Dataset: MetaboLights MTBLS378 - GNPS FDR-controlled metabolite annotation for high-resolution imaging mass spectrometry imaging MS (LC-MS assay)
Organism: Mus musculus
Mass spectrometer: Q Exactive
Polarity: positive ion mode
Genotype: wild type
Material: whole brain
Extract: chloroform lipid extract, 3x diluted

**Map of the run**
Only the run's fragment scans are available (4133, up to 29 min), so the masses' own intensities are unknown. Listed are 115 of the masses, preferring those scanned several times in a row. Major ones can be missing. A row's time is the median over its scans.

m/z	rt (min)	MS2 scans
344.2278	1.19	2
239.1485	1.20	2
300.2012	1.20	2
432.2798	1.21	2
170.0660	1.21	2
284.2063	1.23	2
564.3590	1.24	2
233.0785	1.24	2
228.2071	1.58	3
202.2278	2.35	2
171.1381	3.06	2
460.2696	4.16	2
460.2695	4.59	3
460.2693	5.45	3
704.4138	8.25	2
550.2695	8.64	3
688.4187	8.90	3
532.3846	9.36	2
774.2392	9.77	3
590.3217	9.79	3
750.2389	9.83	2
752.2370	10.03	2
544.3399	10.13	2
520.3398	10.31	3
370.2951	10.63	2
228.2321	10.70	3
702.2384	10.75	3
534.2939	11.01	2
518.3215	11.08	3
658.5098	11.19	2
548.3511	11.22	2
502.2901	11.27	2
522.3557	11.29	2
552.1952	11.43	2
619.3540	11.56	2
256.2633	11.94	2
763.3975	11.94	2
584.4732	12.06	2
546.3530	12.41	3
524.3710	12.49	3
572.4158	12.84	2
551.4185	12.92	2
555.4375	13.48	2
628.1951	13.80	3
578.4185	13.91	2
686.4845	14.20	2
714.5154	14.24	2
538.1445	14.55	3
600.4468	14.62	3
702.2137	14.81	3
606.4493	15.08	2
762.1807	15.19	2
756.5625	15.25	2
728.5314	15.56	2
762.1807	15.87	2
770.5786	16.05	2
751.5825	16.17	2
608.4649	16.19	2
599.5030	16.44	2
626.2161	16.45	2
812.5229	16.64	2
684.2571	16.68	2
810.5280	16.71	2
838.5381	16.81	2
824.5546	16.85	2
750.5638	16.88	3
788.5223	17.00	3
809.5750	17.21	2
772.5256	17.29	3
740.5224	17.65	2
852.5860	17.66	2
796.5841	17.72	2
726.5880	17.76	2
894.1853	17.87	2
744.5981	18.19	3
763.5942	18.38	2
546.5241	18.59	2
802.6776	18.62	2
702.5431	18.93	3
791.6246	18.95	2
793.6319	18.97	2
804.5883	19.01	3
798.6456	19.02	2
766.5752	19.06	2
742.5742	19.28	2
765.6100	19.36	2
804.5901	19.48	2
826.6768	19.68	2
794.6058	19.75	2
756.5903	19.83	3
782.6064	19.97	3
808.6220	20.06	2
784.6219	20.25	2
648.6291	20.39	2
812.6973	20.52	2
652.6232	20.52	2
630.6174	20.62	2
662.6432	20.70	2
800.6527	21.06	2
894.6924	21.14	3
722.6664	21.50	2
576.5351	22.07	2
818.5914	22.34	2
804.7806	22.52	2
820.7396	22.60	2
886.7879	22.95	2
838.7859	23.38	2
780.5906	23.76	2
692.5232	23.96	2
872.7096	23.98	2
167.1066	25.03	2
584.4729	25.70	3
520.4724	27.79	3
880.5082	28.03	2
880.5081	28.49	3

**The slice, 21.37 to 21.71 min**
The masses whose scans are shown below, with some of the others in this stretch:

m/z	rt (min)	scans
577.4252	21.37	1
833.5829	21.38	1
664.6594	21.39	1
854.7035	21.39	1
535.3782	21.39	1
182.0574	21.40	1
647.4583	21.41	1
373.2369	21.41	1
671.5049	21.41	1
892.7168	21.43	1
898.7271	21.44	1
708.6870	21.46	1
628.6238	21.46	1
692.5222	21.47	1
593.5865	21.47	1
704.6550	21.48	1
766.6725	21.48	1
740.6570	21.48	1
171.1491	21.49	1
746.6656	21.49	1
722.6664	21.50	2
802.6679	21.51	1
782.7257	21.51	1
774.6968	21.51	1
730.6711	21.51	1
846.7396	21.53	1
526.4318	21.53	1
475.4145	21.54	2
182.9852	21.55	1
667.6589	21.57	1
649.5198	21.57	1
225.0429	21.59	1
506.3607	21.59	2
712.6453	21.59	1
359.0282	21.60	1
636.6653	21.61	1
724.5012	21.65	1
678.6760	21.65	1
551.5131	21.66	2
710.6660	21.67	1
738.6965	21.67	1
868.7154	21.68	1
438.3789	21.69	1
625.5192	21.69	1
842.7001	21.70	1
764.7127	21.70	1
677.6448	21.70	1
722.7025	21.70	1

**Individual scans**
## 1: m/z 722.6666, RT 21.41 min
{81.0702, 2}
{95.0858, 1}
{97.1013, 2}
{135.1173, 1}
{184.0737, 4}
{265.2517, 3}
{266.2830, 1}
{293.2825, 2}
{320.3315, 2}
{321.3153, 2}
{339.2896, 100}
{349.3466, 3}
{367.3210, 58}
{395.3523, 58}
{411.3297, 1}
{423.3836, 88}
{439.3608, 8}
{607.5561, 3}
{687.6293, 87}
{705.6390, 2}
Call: diacylglycerol; DG 42:2; C45H84O5; [M+NH4]+. Sum composition; the individual chains are not resolved.
Annotated peaks: m/z 687.6293 C45H83O4+ loss of H2O + NH3 | m/z 423.3836 C27H51O3+ | m/z 395.3523 C25H47O3+ | m/z 367.3210 C23H43O3+ | m/z 339.2896 C21H39O3+

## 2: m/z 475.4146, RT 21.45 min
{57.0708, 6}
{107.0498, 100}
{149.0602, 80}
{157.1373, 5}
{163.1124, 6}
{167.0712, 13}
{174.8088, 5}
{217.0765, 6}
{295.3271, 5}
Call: Likely octadecyl 3-(3-tert-butyl-4-hydroxyphenyl)propanoate, CCCCCCCCCCCCCCCCCCOC(=O)CCc1ccc(O)c(C(C)(C)C)c1 or a close isomer (C31H54O3, [M+H]+). Likely class: Fatty Acyls.
Annotated peaks: m/z 167.0712 C9H11O3+ | m/z 163.1124 C11H15O+ | m/z 149.0602 C9H9O2+ | m/z 107.0498 C7H7O+ | m/z 57.0708 C4H9+

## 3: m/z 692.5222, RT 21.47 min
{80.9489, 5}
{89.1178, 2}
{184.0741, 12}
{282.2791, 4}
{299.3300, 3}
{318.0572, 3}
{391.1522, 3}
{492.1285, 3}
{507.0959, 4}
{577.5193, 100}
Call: Ion formula C37H75NO8P+; adduct and structure open.
Annotated peaks: m/z 282.2791 C18H36NO+

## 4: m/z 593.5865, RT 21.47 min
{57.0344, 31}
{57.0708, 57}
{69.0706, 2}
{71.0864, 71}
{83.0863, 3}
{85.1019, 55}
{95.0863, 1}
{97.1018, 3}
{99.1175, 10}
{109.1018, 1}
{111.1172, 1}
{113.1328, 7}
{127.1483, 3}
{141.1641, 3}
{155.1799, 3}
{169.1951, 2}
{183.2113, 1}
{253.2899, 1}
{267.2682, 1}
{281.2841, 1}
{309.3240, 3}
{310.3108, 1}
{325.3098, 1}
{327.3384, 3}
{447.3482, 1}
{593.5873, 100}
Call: Best ion formula, uncertain: C39H77O3+. This ion alone may not settle the call.
Annotated peaks: m/z 593.5873 C39H77O3+ (precursor) | m/z 127.1483 C9H19+ | m/z 113.1328 C8H17+ | m/z 99.1175 C7H15+ | m/z 97.1018 C7H13+ | m/z 85.1019 C6H13+ | m/z 71.0864 C5H11+ | m/z 57.0708 C4H9+ | m/z 57.0344 C3H5O+

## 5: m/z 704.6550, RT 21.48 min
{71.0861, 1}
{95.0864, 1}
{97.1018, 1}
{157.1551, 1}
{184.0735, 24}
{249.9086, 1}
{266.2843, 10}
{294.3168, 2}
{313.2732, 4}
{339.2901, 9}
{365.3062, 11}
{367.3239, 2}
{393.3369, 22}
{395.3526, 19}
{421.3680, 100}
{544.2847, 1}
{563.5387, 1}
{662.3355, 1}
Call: Likely formula C45H82O4 ([M+NH4]+, ion C45H86NO4+). Likely class: Glycerolipids.
Annotated peaks: m/z 421.3680 C27H49O3+ | m/z 395.3526 C25H47O3+ | m/z 393.3369 C25H45O3+ | m/z 365.3062 C23H41O3+ | m/z 339.2901 C21H39O3+ | m/z 266.2843 C18H36N+

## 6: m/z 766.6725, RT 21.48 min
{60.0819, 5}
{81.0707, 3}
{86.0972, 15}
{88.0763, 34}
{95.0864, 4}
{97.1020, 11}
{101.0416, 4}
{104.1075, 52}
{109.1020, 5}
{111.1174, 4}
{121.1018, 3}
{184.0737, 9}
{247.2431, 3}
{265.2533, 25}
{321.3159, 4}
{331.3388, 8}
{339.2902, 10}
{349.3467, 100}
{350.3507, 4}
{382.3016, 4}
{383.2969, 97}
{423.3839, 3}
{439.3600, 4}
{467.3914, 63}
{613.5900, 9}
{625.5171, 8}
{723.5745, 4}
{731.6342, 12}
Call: Precursor loses H2O + NH3 to 731.6342. Low-mass fragments fit 104.1075 C5H14NO+, 88.0763 C4H10NO+. No formula scored well. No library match.

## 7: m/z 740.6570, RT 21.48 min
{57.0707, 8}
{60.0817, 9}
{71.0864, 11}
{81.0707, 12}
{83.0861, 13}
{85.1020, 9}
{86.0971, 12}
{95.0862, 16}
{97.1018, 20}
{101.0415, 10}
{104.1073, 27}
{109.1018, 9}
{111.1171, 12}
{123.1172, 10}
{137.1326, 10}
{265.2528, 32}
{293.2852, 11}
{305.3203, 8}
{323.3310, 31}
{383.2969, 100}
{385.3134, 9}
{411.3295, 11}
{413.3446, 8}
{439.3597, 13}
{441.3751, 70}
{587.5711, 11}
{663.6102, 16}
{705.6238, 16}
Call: Low-mass fragments fit 137.1326 C10H17+, 123.1172 C9H15+, 111.1171 C8H15+, 109.1018 C8H13+, 104.1073 C5H14NO+, 97.1018 C7H13+, 95.0862 C7H11+, 86.0971 C5H12N+, 85.1020 C6H13+, 83.0861 C6H11+. No formula scored well. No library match.

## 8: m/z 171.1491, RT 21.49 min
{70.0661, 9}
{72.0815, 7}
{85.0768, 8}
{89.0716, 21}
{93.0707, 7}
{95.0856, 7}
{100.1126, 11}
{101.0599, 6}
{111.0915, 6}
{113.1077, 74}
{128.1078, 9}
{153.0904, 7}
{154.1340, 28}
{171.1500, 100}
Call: Likely formula C9H18N2O ([M+H]+, ion C9H19N2O+).
Annotated peaks: m/z 171.1500 C9H19N2O+ (precursor) | m/z 128.1078 C7H14NO+ loss of C2H5N | m/z 113.1077 C6H13N2+ loss of C3H6O | m/z 111.0915 C6H11N2+ loss of C3H8O | m/z 100.1126 C6H14N+ loss of C3H5NO | m/z 95.0856 C7H11+ loss of C2H8N2O | m/z 93.0707 C7H9+ | m/z 89.0716 C3H9N2O+ loss of C6H10 | m/z 85.0768 C4H9N2+ loss of C5H10O | m/z 72.0815 C4H10N+ loss of C5H9NO | m/z 70.0661 C4H8N+ loss of C5H11NO

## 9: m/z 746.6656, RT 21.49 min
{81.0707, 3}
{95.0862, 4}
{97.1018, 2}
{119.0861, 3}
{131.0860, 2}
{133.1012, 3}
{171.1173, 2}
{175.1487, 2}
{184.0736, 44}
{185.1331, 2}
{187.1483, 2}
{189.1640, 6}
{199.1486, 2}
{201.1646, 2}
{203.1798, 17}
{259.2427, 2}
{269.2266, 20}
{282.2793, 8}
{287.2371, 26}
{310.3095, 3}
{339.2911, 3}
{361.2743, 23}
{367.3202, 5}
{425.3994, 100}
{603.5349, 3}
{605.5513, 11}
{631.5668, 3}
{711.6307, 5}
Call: [M+NH4]+ of DG 20:4_24:0, C47H84O5 (rule-based lipid annotation).
Annotated peaks: m/z 711.6307 C47H83O4+ loss of H2O + NH3 | m/z 605.5513 C39H73O4+ loss of C8H15NO | m/z 425.3994 C27H53O3+ | m/z 367.3202 C23H43O3+ | m/z 361.2743 C23H37O3+ | m/z 287.2371 C20H31O+ | m/z 282.2793 C18H36NO+ | m/z 269.2266 C20H29+ | m/z 203.1798 C15H23+ | m/z 189.1640 C14H21+

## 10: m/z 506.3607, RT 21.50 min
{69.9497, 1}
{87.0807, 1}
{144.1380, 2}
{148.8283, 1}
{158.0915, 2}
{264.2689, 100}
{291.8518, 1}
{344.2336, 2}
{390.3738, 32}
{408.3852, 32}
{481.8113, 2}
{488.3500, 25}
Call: Likely the lipid CerP 26:1;O2 (C26H52NO6P, [M+H]+).
Annotated peaks: m/z 488.3500 C26H51NO5P+ loss of H2O | m/z 408.3852 C26H50NO2+ loss of H3PO4 | m/z 264.2689 C18H34N+

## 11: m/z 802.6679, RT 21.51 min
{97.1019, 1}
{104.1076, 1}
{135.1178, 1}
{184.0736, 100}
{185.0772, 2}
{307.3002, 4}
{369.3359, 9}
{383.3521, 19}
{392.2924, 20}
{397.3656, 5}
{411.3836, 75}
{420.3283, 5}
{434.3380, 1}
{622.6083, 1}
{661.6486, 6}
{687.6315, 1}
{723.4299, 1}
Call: Ion formula C46H93NO7P+; adduct and structure open. Likely class: Glycerophospholipids.
Annotated peaks: m/z 661.6486 C44H85O3+ loss of C2H8NO4P | m/z 420.3283 C29H42NO+ | m/z 411.3836 C26H51O3+ | m/z 392.2924 C20H43NO4P+ | m/z 383.3521 C24H47O3+ | m/z 369.3359 C23H45O3+ | m/z 307.3002 C21H39O+

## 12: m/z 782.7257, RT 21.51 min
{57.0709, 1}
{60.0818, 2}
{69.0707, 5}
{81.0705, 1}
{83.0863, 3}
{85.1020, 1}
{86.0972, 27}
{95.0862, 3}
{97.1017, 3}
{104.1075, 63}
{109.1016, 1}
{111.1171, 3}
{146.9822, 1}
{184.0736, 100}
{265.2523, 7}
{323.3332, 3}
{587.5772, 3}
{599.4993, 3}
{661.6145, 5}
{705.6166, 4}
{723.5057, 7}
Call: Low-mass fragments fit 104.1075 C5H14NO+, 86.0972 C5H12N+. No formula scored well. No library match.

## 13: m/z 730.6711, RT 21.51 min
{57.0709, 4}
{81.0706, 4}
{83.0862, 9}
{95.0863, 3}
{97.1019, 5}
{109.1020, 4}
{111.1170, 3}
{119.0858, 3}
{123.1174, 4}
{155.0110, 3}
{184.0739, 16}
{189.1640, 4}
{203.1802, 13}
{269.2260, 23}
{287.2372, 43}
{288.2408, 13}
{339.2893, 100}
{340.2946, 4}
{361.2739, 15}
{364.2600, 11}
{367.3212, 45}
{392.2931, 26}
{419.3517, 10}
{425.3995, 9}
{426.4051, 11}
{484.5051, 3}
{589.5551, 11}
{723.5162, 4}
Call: Tentative formulas, best first: C47H88NO4+, score 0.79. Under C47H88NO4+: assigned ions: 589.5551 C39H73O3+, 425.3995 C27H53O3+, 419.3517 C27H47O3+, 367.3212 C23H43O3+, 361.2739 C23H37O3+, 339.2893 C21H39O3+, 287.2372 C20H31O+, 269.2260 C20H29+, 203.1802 C15H23+, 189.1640 C14H21+, 97.1019 C7H13+, 83.0862 C6H11+. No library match.

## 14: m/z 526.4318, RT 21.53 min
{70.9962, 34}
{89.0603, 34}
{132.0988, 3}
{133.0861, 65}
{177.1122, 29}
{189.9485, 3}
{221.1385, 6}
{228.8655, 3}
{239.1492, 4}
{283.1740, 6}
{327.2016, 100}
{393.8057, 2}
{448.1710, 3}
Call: Likely formula C27H56O8 ([M+NH4]+, ion C27H60NO8+). Likely class: Organooxygen compounds.
Annotated peaks: m/z 327.2016 C14H31O8+ loss of C13H29N | m/z 239.1492 C10H23O6+

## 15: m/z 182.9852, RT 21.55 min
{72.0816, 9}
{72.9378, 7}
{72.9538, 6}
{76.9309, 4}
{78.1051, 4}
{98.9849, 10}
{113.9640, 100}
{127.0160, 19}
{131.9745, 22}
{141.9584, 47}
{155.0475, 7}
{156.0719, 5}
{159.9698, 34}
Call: Reads as inorganic or metal-containing ion.

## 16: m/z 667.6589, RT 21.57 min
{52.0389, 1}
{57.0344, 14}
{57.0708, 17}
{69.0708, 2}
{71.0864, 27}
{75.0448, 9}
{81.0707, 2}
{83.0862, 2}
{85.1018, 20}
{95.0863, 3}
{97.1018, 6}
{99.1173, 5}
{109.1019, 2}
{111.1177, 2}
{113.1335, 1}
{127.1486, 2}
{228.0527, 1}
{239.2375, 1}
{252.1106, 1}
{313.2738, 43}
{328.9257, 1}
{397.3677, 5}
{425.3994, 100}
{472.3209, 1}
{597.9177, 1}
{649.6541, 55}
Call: Ion formula C43H87O4+; adduct and structure open. Likely class: Glycerolipids.
Annotated peaks: m/z 425.3994 C27H53O3+ | m/z 397.3677 C25H49O3+ | m/z 313.2738 C19H37O3+ | m/z 99.1173 C7H15+ | m/z 97.1018 C7H13+ | m/z 85.1018 C6H13+ | m/z 75.0448 C3H7O2+ | m/z 71.0864 C5H11+ | m/z 57.0708 C4H9+ | m/z 57.0344 C3H5O+

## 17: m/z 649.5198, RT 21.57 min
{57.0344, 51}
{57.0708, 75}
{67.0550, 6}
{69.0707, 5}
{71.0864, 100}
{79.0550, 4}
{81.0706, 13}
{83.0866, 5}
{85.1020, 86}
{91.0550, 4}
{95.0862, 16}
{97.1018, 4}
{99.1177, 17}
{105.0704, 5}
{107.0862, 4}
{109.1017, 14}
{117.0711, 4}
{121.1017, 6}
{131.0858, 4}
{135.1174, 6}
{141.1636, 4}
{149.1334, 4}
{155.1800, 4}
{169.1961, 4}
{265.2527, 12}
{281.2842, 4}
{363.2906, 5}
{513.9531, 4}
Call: Low-mass fragments fit 135.1174 C10H15+, 121.1017 C9H13+, 109.1017 C8H13+, 95.0862 C7H11+, 85.1020 C6H13+, 81.0706 C6H9+. No formula scored well. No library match.

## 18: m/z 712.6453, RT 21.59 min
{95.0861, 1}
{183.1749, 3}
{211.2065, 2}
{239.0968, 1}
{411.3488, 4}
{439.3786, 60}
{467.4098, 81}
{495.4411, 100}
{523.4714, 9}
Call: Lipid: TG 40:0 (C43H82O6, [M+NH4]+).
Annotated peaks: m/z 523.4714 C33H63O4+ loss of C10H23NO2 | m/z 495.4411 C31H59O4+ | m/z 467.4098 C29H55O4+ | m/z 439.3786 C27H51O4+

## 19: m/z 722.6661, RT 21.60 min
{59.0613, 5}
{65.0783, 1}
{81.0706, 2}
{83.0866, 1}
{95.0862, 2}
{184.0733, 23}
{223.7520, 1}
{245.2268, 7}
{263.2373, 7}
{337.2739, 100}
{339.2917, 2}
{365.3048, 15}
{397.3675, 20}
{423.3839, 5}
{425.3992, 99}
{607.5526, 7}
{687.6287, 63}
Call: [M+NH4]+ of DG 18:2_24:0, C45H84O5 (rule-based lipid annotation). Chain lengths come from the fragments; sn-positions and double-bond positions are open.
Annotated peaks: m/z 687.6287 C45H83O4+ loss of H2O + NH3 | m/z 425.3992 C27H53O3+ | m/z 423.3839 C27H51O3+ | m/z 397.3675 C25H49O3+ | m/z 365.3048 C23H41O3+ | m/z 337.2739 C21H37O3+ | m/z 263.2373 C18H31O+ | m/z 245.2268 C18H29+

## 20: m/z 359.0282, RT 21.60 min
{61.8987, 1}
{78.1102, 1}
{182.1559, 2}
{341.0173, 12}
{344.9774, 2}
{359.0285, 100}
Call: Precursor loses H2O to 341.0173. Tentative formulas, best first: C18H16BrO3+, score 0.40. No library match.

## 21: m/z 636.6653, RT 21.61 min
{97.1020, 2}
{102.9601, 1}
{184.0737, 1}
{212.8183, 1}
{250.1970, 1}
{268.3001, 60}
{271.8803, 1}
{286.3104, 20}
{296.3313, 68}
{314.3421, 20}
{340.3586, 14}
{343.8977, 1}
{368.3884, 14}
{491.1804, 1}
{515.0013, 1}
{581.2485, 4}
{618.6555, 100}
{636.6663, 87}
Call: Likely formula C42H85NO2 ([M+H]+, ion C42H86NO2+).
Annotated peaks: m/z 636.6663 C42H86NO2+ (precursor) | m/z 618.6555 C42H84NO+ loss of H2O | m/z 368.3884 C24H50NO+ | m/z 340.3586 C22H46NO+ | m/z 314.3421 C20H44NO+ | m/z 296.3313 C20H42N+ | m/z 286.3104 C18H40NO+ | m/z 268.3001 C18H38N+
Possible structures for C42H85NO2 [M+H]+ (probability): N-[(2S,3R)-3-hydroxyoctadecan-2-yl]tetracosanamide, CCCCCCCCCCCCCCCCCCCCCCCC(=O)NC(C)C(O)CCCCCCCCCCCCCCC, p=0.52 | N-(1-hydroxyoctadecan-2-yl)tetracosanamide, CCCCCCCCCCCCCCCCCCCCCCCC(=O)NC(CO)CCCCCCCCCCCCCCCC, p=0.05 | other, p=0.43

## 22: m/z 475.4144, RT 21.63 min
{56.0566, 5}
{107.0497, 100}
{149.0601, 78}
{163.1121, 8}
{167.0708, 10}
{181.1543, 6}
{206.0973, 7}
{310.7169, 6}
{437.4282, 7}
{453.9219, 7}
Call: Tentatively octadecyl 3-(3-tert-butyl-4-hydroxyphenyl)propanoate, CCCCCCCCCCCCCCCCCCOC(=O)CCc1ccc(O)c(C(C)(C)C)c1 or a related isomer (C31H54O3, [M+H]+). Likely class: Fatty Acyls.
Annotated peaks: m/z 167.0708 C9H11O3+ | m/z 163.1121 C11H15O+ | m/z 149.0601 C9H9O2+ | m/z 107.0497 C7H7O+

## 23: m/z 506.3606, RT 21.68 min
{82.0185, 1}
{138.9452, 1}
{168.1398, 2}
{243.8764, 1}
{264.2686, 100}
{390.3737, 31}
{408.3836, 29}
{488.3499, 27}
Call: Likely the lipid CerP 26:1;O2 (C26H52NO6P, [M+H]+).
Annotated peaks: m/z 488.3499 C26H51NO5P+ loss of H2O | m/z 408.3836 C26H50NO2+ loss of H3PO4 | m/z 264.2686 C18H34N+

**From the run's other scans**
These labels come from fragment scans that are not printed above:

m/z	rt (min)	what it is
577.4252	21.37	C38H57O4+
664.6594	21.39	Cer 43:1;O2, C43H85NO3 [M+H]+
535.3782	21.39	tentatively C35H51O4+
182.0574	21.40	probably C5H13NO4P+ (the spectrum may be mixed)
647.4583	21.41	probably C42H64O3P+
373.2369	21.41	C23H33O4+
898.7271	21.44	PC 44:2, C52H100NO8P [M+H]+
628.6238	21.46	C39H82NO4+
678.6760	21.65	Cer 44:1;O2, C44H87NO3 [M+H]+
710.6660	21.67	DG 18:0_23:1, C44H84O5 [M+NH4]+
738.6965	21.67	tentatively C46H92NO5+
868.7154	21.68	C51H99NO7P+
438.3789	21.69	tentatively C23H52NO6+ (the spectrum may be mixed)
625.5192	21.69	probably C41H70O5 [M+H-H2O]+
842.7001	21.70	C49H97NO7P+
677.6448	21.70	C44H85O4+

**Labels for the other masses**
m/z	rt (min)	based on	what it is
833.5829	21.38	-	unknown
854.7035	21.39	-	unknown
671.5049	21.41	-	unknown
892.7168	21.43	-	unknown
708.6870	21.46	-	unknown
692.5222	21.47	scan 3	C37H75NO8P+
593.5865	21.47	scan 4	tentatively C39H77O3+
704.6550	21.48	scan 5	probably C45H82O4 [M+NH4]+
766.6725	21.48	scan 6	unknown
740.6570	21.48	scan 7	unknown
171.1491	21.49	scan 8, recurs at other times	probably C9H18N2O [M+H]+ (perhaps background, or a peak's tail)
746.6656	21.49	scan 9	DG 20:4_24:0, C47H84O5 [M+NH4]+
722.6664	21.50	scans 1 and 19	DG 42:2, C45H84O5 [M+NH4]+
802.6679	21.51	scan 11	C46H93NO7P+
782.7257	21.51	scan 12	unknown
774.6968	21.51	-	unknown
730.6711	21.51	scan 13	unknown
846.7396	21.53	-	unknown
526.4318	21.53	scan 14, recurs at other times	probably C27H56O8 [M+NH4]+ (perhaps background, or a peak's tail)
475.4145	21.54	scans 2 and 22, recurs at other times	likely octadecyl 3-(3-tert-butyl-4-hydroxyphenyl)propanoate or an isomer, C31H54O3 [M+H]+, usually a lab contaminant (perhaps background, or a peak's tail)
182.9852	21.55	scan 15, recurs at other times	probably an inorganic or metal-containing ion (perhaps background, or a peak's tail)
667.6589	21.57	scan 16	C43H87O4+
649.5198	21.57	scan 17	unknown
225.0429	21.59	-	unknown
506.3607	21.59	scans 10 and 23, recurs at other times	likely CerP 26:1;O2, C26H52NO6P [M+H]+, often an added standard (perhaps background, or a peak's tail)
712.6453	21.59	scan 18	TG 40:0, C43H82O6 [M+NH4]+
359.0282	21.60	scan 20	unknown
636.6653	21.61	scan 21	probably C42H85NO2 [M+H]+
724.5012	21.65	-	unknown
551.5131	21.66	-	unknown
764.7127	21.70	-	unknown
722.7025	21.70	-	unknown